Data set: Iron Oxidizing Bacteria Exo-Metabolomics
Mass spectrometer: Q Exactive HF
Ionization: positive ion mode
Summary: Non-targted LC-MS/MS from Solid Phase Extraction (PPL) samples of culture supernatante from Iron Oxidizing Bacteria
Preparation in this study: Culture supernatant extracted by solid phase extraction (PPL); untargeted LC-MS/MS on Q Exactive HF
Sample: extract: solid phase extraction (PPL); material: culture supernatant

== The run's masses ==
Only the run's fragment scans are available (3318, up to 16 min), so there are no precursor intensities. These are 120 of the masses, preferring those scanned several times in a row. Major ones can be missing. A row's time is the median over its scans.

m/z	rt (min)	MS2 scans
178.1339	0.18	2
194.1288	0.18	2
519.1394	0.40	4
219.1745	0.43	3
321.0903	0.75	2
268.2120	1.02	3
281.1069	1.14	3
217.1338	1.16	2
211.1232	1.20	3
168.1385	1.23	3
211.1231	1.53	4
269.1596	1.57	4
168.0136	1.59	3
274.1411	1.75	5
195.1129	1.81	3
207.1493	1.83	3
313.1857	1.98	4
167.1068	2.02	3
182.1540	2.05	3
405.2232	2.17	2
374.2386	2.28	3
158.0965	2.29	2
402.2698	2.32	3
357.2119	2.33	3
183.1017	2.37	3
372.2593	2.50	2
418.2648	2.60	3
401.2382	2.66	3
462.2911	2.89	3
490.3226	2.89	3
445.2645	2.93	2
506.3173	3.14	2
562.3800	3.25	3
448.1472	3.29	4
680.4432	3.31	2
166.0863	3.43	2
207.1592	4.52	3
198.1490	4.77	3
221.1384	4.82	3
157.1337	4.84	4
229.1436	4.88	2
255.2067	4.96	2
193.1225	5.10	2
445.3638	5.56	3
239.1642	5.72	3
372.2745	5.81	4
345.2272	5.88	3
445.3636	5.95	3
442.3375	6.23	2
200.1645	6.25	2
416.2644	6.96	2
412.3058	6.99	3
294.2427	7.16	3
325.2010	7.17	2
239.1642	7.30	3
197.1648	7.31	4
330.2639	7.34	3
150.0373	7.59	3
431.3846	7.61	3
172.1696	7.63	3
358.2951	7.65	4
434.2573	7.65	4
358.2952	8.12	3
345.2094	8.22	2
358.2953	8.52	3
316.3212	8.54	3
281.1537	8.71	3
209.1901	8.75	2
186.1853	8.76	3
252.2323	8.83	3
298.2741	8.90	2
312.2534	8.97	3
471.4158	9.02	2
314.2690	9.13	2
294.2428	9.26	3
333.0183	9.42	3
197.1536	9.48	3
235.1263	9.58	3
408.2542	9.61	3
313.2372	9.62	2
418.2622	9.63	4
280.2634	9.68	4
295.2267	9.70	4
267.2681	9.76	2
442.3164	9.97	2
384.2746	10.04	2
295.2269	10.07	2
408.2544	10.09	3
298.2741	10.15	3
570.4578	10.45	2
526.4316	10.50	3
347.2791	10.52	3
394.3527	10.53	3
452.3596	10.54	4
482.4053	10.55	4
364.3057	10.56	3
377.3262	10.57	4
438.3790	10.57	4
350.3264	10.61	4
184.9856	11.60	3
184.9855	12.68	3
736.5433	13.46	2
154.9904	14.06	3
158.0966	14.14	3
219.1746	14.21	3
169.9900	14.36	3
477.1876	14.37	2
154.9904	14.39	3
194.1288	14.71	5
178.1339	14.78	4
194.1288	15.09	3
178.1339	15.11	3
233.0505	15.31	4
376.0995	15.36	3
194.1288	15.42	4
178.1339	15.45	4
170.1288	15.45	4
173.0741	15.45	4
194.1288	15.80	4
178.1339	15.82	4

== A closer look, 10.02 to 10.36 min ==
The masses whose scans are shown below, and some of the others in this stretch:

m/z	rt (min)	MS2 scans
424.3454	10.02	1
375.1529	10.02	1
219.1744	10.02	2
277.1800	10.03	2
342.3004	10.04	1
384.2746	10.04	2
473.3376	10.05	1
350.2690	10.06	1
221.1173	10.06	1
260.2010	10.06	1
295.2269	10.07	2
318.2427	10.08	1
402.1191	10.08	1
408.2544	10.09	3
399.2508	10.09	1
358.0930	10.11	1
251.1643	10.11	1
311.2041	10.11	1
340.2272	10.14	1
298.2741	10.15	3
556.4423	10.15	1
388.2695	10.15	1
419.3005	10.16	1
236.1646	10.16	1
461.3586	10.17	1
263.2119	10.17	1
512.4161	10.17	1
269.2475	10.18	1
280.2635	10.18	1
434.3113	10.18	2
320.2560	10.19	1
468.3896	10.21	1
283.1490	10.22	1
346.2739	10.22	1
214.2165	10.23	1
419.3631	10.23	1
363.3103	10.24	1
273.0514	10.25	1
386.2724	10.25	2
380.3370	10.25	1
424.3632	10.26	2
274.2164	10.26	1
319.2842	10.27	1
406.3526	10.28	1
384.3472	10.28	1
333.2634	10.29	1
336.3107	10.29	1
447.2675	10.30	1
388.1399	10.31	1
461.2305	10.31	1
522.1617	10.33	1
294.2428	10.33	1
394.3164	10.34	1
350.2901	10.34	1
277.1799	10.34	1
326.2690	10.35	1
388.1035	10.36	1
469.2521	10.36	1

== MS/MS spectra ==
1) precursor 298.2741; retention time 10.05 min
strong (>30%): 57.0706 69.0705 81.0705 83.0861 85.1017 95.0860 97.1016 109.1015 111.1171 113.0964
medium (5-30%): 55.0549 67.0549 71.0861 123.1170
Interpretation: Composition C18H36NO2+; not identified further.
Assigned peaks:
- 55.0549 C4H7+
- 57.0706 C4H9+
- 67.0549 C5H7+
- 69.0705 C5H9+
- 71.0861 C5H11+
- 81.0705 C6H9+
- 83.0861 C6H11+
- 85.1017 C6H13+
- 95.0860 C7H11+
- 97.1016 C7H13+
- 109.1015 C8H13+ (loss of C10H23NO2)
- 111.1171 C8H15+ (loss of C10H21NO2)
- 113.0964 C7H13O+ (loss of C11H23NO)
- 123.1170 C9H15+ (loss of C9H21NO2)

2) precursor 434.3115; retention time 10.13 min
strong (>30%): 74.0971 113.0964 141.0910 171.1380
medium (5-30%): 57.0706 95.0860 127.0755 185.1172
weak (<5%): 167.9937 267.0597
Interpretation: Best ion formula, uncertain: C22H44NO7+.
Assigned peaks:
- 57.0706 C4H9+
- 95.0860 C7H11+
- 113.0964 C7H13O+
- 127.0755 C7H11O2+
- 141.0910 C8H13O2+
- 171.1380 C10H19O2+
- 185.1172 C10H17O3+

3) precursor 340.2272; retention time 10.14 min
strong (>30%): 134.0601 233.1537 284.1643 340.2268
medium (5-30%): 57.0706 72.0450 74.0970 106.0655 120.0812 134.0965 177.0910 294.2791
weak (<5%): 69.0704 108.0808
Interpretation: Likely formula C22H29NO2 ([M+H]+, ion C22H30NO2+). Likely class: Benzene and substituted derivatives.
Candidates for C22H29NO2 [M+H]+, with the chance of each:
- CN(C(=O)c1cc(C(C)(C)C)c(O)c(C(C)(C)C)c1)c1ccccc1 (in silico) (0.12)
- 3,5-ditert-butyl-4-hydroxy-N-(4-methylphenyl)benzamide, Cc1ccc(NC(=O)c2cc(C(C)(C)C)c(O)c(C(C)(C)C)c2)cc1 (0.05)
- not listed (0.83)
Assigned peaks:
- 57.0706 C4H9+
- 69.0704 C5H9+
- 72.0450 C3H6NO+
- 74.0970 C4H12N+
- 106.0655 C7H8N+
- 108.0808 C7H10N+
- 120.0812 C8H10N+
- 134.0601 C8H8NO+
- 134.0965 C9H12N+
- 177.0910 C11H13O2+ (loss of C11H17N)
- 233.1537 C15H21O2+ (loss of C7H9N)
- 340.2268 C22H30NO2+ precursor

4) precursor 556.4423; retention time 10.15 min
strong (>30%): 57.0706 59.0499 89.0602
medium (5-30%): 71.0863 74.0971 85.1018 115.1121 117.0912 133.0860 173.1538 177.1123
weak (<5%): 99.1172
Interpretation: Likely formula C28H58O9 ([M+NH4]+, ion C28H62NO9+). Likely class: Organooxygen compounds.
Candidates for C28H58O9 [M+NH4]+, with the chance of each:
- CCCCOCC(C)OCC(C)OCC(C)OCC(C)OCC(C)OCC(C)OCC(C)OCC(C)O (0.49)
- CCCCOC(C)COC(C)COC(C)COC(C)COC(C)COC(C)COC(C)COC(C)CO (0.08)
- not listed (0.43)
Assigned peaks:
- 57.0706 C4H9+
- 59.0499 C3H7O+
- 71.0863 C5H11+
- 85.1018 C6H13+
- 89.0602 C4H9O2+
- 115.1121 C7H15O+
- 117.0912 C6H13O2+
- 133.0860 C6H13O3+
- 173.1538 C10H21O2+
- 177.1123 C8H17O4+

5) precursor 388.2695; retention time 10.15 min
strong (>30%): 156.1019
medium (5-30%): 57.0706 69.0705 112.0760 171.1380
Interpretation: Composition C20H38NO6+; not identified further. Likely class: Piperidines.
Assigned peaks:
- 57.0706 C4H9+
- 69.0705 C5H9+
- 112.0760 C6H10NO+
- 156.1019 C8H14NO2+
- 171.1380 C10H19O2+

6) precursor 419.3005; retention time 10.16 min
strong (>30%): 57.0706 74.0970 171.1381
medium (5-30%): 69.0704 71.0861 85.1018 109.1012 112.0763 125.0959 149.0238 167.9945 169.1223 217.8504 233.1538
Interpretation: Best ion formula, uncertain: C22H43O7+. Likely class: Fatty Acyls.
Assigned peaks:
- 57.0706 C4H9+
- 69.0704 C5H9+
- 71.0861 C5H11+
- 85.1018 C6H13+
- 109.1012 C8H13+
- 125.0959 C8H13O+
- 149.0238 C8H5O3+
- 169.1223 C10H17O2+
- 171.1381 C10H19O2+

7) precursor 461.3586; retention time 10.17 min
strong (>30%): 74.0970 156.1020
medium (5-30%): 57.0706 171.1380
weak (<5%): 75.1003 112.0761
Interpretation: Best ion formula, uncertain: C24H49N2O6+. Another ion of the same compound would help confirm this.
Assigned peaks:
- 57.0706 C4H9+
- 74.0970 C4H12N+
- 156.1020 C8H14NO2+
- 171.1380 C10H19O2+

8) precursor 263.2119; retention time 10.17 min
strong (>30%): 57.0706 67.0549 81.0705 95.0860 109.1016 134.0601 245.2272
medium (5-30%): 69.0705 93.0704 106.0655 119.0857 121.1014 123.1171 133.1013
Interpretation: Best ion formula, uncertain: C16H27N2O+. This scan alone may not settle the call.
Assigned peaks:
- 57.0706 C4H9+
- 67.0549 C5H7+ (loss of C11H20N2O)
- 69.0705 C5H9+ (loss of C11H18N2O)
- 81.0705 C6H9+ (loss of C10H18N2O)
- 93.0704 C7H9+ (loss of C9H18N2O)
- 95.0860 C7H11+ (loss of C9H16N2O)
- 106.0655 C7H8N+ (loss of C9H19NO)
- 109.1016 C8H13+ (loss of C8H14N2O)
- 119.0857 C9H11+ (loss of C7H16N2O)
- 121.1014 C9H13+ (loss of C7H14N2O)
- 123.1171 C9H15+ (loss of C7H12N2O)
- 133.1013 C10H13+ (loss of C6H14N2O)
- 134.0601 C8H8NO+ (loss of C8H19N)

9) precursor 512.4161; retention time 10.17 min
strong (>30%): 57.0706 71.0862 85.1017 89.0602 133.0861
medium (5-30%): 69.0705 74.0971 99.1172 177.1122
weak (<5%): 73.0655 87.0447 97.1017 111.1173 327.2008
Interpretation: Tentatively Dodecylheptaglycol, CCCCCCCCCCCCOCCOCCOCCOCCOCCOCCOCCO or a related isomer (C26H54O8, [M+NH4]+).
Assigned peaks:
- 57.0706 C4H9+
- 69.0705 C5H9+
- 71.0862 C5H11+
- 73.0655 C4H9O+
- 85.1017 C6H13+
- 87.0447 C4H7O2+
- 89.0602 C4H9O2+
- 97.1017 C7H13+
- 99.1172 C7H15+
- 133.0861 C6H13O3+
- 177.1122 C8H17O4+

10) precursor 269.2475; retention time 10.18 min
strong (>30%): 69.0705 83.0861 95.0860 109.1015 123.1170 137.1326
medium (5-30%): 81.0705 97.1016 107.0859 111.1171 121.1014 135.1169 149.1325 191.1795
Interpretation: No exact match. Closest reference: FA 16:1 ([M+H]+ 255.2319), shifted by +14.0157 (+CH2). Ion C17H33O2+, neutral C17H32O2. Likely change: one more CH2 (methylated form or homolog). The scaffold is a hypothesis.
Assigned peaks:
- 69.0705 C5H9+
- 81.0705 C6H9+ (loss of C11H24O2)
- 83.0861 C6H11+ (loss of C11H22O2)
- 95.0860 C7H11+ (loss of C10H22O2)
- 97.1016 C7H13+ (loss of C10H20O2)
- 107.0859 C8H11+
- 109.1015 C8H13+ (loss of C9H20O2)
- 111.1171 C8H15+ (loss of C9H18O2)
- 121.1014 C9H13+
- 123.1170 C9H15+ (loss of C8H18O2)
- 135.1169 C10H15+
- 137.1326 C10H17+ (loss of C7H16O2)
- 191.1795 C14H23+

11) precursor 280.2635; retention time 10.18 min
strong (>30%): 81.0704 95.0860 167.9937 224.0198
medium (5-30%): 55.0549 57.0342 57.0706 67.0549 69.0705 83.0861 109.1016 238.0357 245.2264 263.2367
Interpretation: Best ion formula, uncertain: C18H34NO+.
Assigned peaks:
- 55.0549 C4H7+
- 57.0342 C3H5O+
- 57.0706 C4H9+
- 67.0549 C5H7+
- 69.0705 C5H9+
- 81.0704 C6H9+ (loss of C12H25NO)
- 83.0861 C6H11+ (loss of C12H23NO)
- 95.0860 C7H11+ (loss of C11H23NO)
- 109.1016 C8H13+ (loss of C10H21NO)
- 245.2264 C18H29+ (loss of H2O + NH3)

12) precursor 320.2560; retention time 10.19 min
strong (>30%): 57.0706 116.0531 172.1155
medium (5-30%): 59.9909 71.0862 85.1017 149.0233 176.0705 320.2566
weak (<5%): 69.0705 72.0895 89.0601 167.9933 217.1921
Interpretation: Composition C18H35NNaO2+; not identified further. Another ion of the same compound would help confirm this. Much of the strong signal is not assigned to this ion.

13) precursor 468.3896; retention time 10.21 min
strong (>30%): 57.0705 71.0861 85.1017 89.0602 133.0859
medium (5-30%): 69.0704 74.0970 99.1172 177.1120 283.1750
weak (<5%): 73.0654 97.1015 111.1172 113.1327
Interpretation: Tentatively Hexaethylene glycol monododecyl ether, CCCCCCCCCCCCOCCOCCOCCOCCOCCOCCO or a related isomer (C24H50O7, [M+NH4]+). Likely class: Organooxygen compounds.
Assigned peaks:
- 57.0705 C4H9+
- 69.0704 C5H9+
- 71.0861 C5H11+
- 85.1017 C6H13+
- 97.1015 C7H13+
- 99.1172 C7H15+
- 111.1172 C8H15+
- 283.1750 C12H27O7+ (loss of C12H27N)

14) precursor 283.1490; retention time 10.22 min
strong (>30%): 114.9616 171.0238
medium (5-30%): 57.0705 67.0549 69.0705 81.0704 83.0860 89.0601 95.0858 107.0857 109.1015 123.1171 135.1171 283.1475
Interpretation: Likely formula C12H27O3PS ([M+H]+, ion C12H28O3PS+).
Assigned peaks:
- 57.0705 C4H9+
- 67.0549 C5H7+
- 69.0705 C5H9+
- 81.0704 C6H9+
- 83.0860 C6H11+
- 95.0858 C7H11+
- 107.0857 C8H11+
- 109.1015 C8H13+
- 114.9616 H4O3PS+ (loss of C12H24)
- 123.1171 C9H15+
- 135.1171 C10H15+
- 171.0238 C4H12O3PS+ (loss of C8H16)
- 283.1475 C12H28O3PS+ precursor

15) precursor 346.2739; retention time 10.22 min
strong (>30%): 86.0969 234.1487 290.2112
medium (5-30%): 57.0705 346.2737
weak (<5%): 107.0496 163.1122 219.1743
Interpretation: Likely formula C22H35NO2 ([M+H]+, ion C22H36NO2+).
Candidates for C22H35NO2 [M+H]+, with the chance of each:
- CC(C)(C)c1cc(CCC(=O)N2CCCCC2)cc(C(C)(C)C)c1O (0.49)
- not listed (0.51)
Assigned peaks:
- 57.0705 C4H9+
- 86.0969 C5H12N+
- 163.1122 C11H15O+ (loss of C11H21NO)
- 234.1487 C14H20NO2+ (loss of C8H16)
- 346.2737 C22H36NO2+ precursor

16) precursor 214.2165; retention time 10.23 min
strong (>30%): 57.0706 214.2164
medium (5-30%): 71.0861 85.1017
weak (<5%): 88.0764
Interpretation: Composition C13H28NO+; not identified further.
Assigned peaks:
- 57.0706 C4H9+ (loss of C9H19NO)
- 71.0861 C5H11+ (loss of C8H17NO)
- 85.1017 C6H13+ (loss of C7H15NO)
- 214.2164 C13H28NO+ precursor

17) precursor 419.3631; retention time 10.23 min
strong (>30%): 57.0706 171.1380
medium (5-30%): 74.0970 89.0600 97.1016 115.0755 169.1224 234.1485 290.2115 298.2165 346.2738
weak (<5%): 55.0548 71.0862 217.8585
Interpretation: Best ion formula, uncertain: C26H47N2O2+.
Assigned peaks:
- 55.0548 C4H7+
- 57.0706 C4H9+
- 71.0862 C5H11+
- 74.0970 C4H12N+
- 97.1016 C7H13+
- 115.0755 C6H11O2+
- 169.1224 C10H17O2+
- 171.1380 C10H19O2+
- 290.2115 C18H28NO2+ (loss of C8H19N)

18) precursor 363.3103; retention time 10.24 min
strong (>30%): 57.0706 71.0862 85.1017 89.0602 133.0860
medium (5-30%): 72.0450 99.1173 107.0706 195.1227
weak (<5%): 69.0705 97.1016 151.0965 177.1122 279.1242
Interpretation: Neutral formula C20H42O5 ([M+H]+); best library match 3,6,9,12-Tetraoxatetracosan-1-ol, SMILES C(CCC)CCCCCCCCOCCOCCOCCOCCO. Chain, branch and double-bond positions are not determined.
Assigned peaks:
- 57.0706 C4H9+
- 69.0705 C5H9+
- 71.0862 C5H11+
- 85.1017 C6H13+
- 97.1016 C7H13+
- 99.1173 C7H15+
- 107.0706 C4H11O3+
- 151.0965 C6H15O4+
- 195.1227 C8H19O5+ (loss of C12H24)

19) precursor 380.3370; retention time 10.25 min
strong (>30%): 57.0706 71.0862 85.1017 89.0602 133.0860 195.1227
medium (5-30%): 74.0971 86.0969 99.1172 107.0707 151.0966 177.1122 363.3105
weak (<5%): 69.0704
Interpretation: Appears at about the same time as scan 18, and the two masses fit one molecule, C20H42O5, as [M+H]+ there and [M+NH4]+ here. Likely 3,6,9,12-Tetraoxatetracosan-1-ol, CCCCCCCCCCCCOCCOCCOCCOCCO or a close isomer (C20H42O5, [M+NH4]+).
Assigned peaks:
- 57.0706 C4H9+
- 69.0704 C5H9+
- 71.0862 C5H11+
- 85.1017 C6H13+
- 99.1172 C7H15+
- 107.0707 C4H11O3+
- 151.0966 C6H15O4+
- 195.1227 C8H19O5+ (loss of C12H27N)

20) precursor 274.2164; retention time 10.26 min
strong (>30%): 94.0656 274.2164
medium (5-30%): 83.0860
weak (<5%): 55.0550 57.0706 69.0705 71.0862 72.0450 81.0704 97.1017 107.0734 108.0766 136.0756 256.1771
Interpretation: Composition C18H28NO+; not identified further.
Assigned peaks:
- 57.0706 C4H9+
- 69.0705 C5H9+
- 83.0860 C6H11+ (loss of C12H17NO)
- 94.0656 C6H8N+ (loss of C12H20O)
- 97.1017 C7H13+ (loss of C11H15NO)
- 136.0756 C8H10NO+ (loss of C10H18)
- 274.2164 C18H28NO+ precursor

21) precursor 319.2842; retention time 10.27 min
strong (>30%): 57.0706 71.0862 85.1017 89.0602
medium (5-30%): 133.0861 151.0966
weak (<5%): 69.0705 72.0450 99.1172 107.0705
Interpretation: [M+H]+ of Triethylene Glycol Monododecyl Ether (C18H38O4); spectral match. CCCCCCCCCCCCOCCOCCOCCO Chain, branch and double-bond positions are not determined.
Assigned peaks:
- 57.0706 C4H9+
- 69.0705 C5H9+
- 71.0862 C5H11+
- 85.1017 C6H13+
- 151.0966 C6H15O4+ (loss of C12H24)

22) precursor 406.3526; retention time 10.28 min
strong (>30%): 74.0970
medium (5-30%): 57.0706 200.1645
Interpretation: Best ion formula, uncertain: C22H48NO5+.
Assigned peaks:
- 57.0706 C4H9+
- 74.0970 C4H12N+
- 200.1645 C11H22NO2+

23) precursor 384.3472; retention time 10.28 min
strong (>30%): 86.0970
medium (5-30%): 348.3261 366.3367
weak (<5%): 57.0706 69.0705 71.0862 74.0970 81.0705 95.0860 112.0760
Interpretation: Likely formula C23H45NO3 ([M+H]+, ion C23H46NO3+). Likely class: Fatty Acyls.
Assigned peaks:
- 69.0705 C5H9+
- 86.0970 C5H12N+
- 112.0760 C6H10NO+

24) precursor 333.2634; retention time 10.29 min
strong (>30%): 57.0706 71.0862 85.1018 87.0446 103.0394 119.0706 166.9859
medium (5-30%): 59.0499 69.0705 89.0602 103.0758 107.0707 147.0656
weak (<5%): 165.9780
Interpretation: Likely formula C18H36O5 ([M+H]+, ion C18H37O5+).
Candidates for C18H36O5 [M+H]+, with the chance of each:
- 2-[2-(2-dodecoxyethoxy)ethoxy]acetic acid, CCCCCCCCCCCCOCCOCCOCC(=O)O (0.18)
- CCCCCCCCCCCCOC(=O)COCCOCCO (in silico) (0.03)
- not listed (0.79)
Assigned peaks:
- 57.0706 C4H9+
- 59.0499 C3H7O+
- 69.0705 C5H9+
- 71.0862 C5H11+
- 85.1018 C6H13+
- 87.0446 C4H7O2+
- 103.0394 C4H7O3+
- 103.0758 C5H11O2+
- 107.0707 C4H11O3+
- 119.0706 C5H11O3+
- 147.0656 C6H11O4+ (loss of C12H26O)

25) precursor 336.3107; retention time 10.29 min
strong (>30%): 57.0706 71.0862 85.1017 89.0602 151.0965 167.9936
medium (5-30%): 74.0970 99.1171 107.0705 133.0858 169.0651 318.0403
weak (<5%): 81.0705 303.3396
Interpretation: Elutes with scan 21, and the two masses fit one molecule, C18H38O4, as [M+H]+ there and [M+NH4]+ here. So this ion is probably C18H42NO4+.
Assigned peaks:
- 57.0706 C4H9+
- 71.0862 C5H11+
- 81.0705 C6H9+
- 85.1017 C6H13+
- 99.1171 C7H15+
- 107.0705 C4H11O3+
- 151.0965 C6H15O4+ (loss of C12H27N)

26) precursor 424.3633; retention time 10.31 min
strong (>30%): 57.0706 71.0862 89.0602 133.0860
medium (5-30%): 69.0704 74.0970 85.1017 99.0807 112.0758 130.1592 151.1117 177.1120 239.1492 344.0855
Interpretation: Tentatively Laureth-5, CCCCCCCCCCCCOCCOCCOCCOCCOCCO or a related isomer (C22H46O6, [M+NH4]+).
Assigned peaks:
- 57.0706 C4H9+
- 69.0704 C5H9+
- 71.0862 C5H11+
- 85.1017 C6H13+
- 99.0807 C6H11O+
- 151.1117 C10H15O+
- 239.1492 C10H23O6+ (loss of C12H27N)

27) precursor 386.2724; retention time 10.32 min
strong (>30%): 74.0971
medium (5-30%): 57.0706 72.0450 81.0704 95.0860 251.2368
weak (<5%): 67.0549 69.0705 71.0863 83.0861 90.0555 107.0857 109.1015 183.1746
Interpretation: Formula only (level 4): C21H39NO3S, [M+H]+.
Assigned peaks:
- 57.0706 C4H9+
- 67.0549 C5H7+
- 69.0705 C5H9+
- 72.0450 C3H6NO+
- 74.0971 C4H12N+
- 81.0704 C6H9+
- 90.0555 C3H8NO2+
- 95.0860 C7H11+
- 251.2368 C17H31O+ (loss of C4H9NO2S)

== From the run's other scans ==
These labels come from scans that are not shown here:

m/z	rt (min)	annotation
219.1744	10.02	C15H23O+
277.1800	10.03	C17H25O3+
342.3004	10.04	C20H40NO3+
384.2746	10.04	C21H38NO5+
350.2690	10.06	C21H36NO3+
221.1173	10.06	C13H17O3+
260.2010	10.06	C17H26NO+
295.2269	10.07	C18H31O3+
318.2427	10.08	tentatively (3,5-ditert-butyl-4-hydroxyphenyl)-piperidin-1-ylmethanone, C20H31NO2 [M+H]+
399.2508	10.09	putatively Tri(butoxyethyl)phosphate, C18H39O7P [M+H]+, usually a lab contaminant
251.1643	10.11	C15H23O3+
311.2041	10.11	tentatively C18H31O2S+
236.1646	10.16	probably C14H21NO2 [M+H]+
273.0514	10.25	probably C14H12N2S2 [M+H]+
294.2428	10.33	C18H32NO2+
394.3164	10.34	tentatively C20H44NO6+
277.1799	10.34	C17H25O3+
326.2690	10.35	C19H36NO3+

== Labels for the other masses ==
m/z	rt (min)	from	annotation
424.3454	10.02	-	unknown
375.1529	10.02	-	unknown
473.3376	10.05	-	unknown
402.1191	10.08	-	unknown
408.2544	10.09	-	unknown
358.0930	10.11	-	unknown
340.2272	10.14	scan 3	probably C22H29NO2 [M+H]+
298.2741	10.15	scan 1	C18H36NO2+
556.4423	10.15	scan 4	probably C28H58O9 [M+NH4]+, in a PEG-type series, so probably a contaminant
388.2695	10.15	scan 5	C20H38NO6+
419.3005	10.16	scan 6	tentatively C22H43O7+
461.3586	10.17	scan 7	tentatively C24H49N2O6+
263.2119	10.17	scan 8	tentatively C16H27N2O+
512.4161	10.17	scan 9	tentatively Dodecylheptaglycol or an isomer, C26H54O8 [M+NH4]+, usually a lab contaminant
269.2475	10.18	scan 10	probably C17H32O2 [M+H]+
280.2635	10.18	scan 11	tentatively C18H34NO+
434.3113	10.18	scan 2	tentatively C22H44NO7+
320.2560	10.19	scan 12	probably C18H35NNaO2+ (the spectrum may be mixed)
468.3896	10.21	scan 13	tentatively Hexaethylene glycol monododecyl ether or an isomer, C24H50O7 [M+NH4]+, usually a lab contaminant
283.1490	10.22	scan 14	probably C12H27O3PS [M+H]+
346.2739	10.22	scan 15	probably C22H35NO2 [M+H]+
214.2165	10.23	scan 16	C13H28NO+
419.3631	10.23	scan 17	tentatively C26H47N2O2+
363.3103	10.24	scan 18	putatively 3,6,9,12-Tetraoxatetracosan-1-ol or an isomer, C20H42O5 [M+H]+, usually a lab contaminant
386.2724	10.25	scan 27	probably C21H39NO3S [M+H]+
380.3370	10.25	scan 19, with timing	probably [M+NH4]+ of the molecule that gives 363.3103 (putatively 3,6,9,12-Tetraoxatetracosan-1-ol or an isomer), usually a lab contaminant
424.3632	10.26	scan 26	tentatively Laureth-5 or an isomer, C22H46O6 [M+NH4]+, usually a lab contaminant
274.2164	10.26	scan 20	C18H28NO+
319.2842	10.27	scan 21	putatively Triethylene Glycol Monododecyl Ether or an isomer, C18H38O4 [M+H]+, usually a lab contaminant
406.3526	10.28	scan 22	tentatively C22H48NO5+
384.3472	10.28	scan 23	probably C23H45NO3 [M+H]+
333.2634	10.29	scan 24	probably C18H36O5 [M+H]+
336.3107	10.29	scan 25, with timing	probably [M+NH4]+ of the molecule that gives 319.2842 (putatively Triethylene Glycol Monododecyl Ether or an isomer), usually a lab contaminant
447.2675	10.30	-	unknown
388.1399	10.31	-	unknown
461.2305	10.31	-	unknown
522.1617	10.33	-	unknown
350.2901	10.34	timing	probably [M+NH4]+ of the molecule that gives 333.2634 (C18H36O5)
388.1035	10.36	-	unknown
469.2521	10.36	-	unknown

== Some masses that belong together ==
- At 10.24 min, 2 masses probably come from one molecule, putatively 3,6,9,12-Tetraoxatetracosan-1-ol or an isomer (C20H42O5), usually a lab contaminant: 363.3103 [M+H]+ and 380.3370 [M+NH4]+.
- At 10.27 min, 2 masses probably come from one molecule, putatively Triethylene Glycol Monododecyl Ether or an isomer (C18H38O4), usually a lab contaminant: 319.2842 [M+H]+ and 336.3107 [M+NH4]+.
- At 10.29 min, 2 masses probably come from one molecule, C18H36O5: 333.2634 [M+H]+ and 350.2901 [M+NH4]+.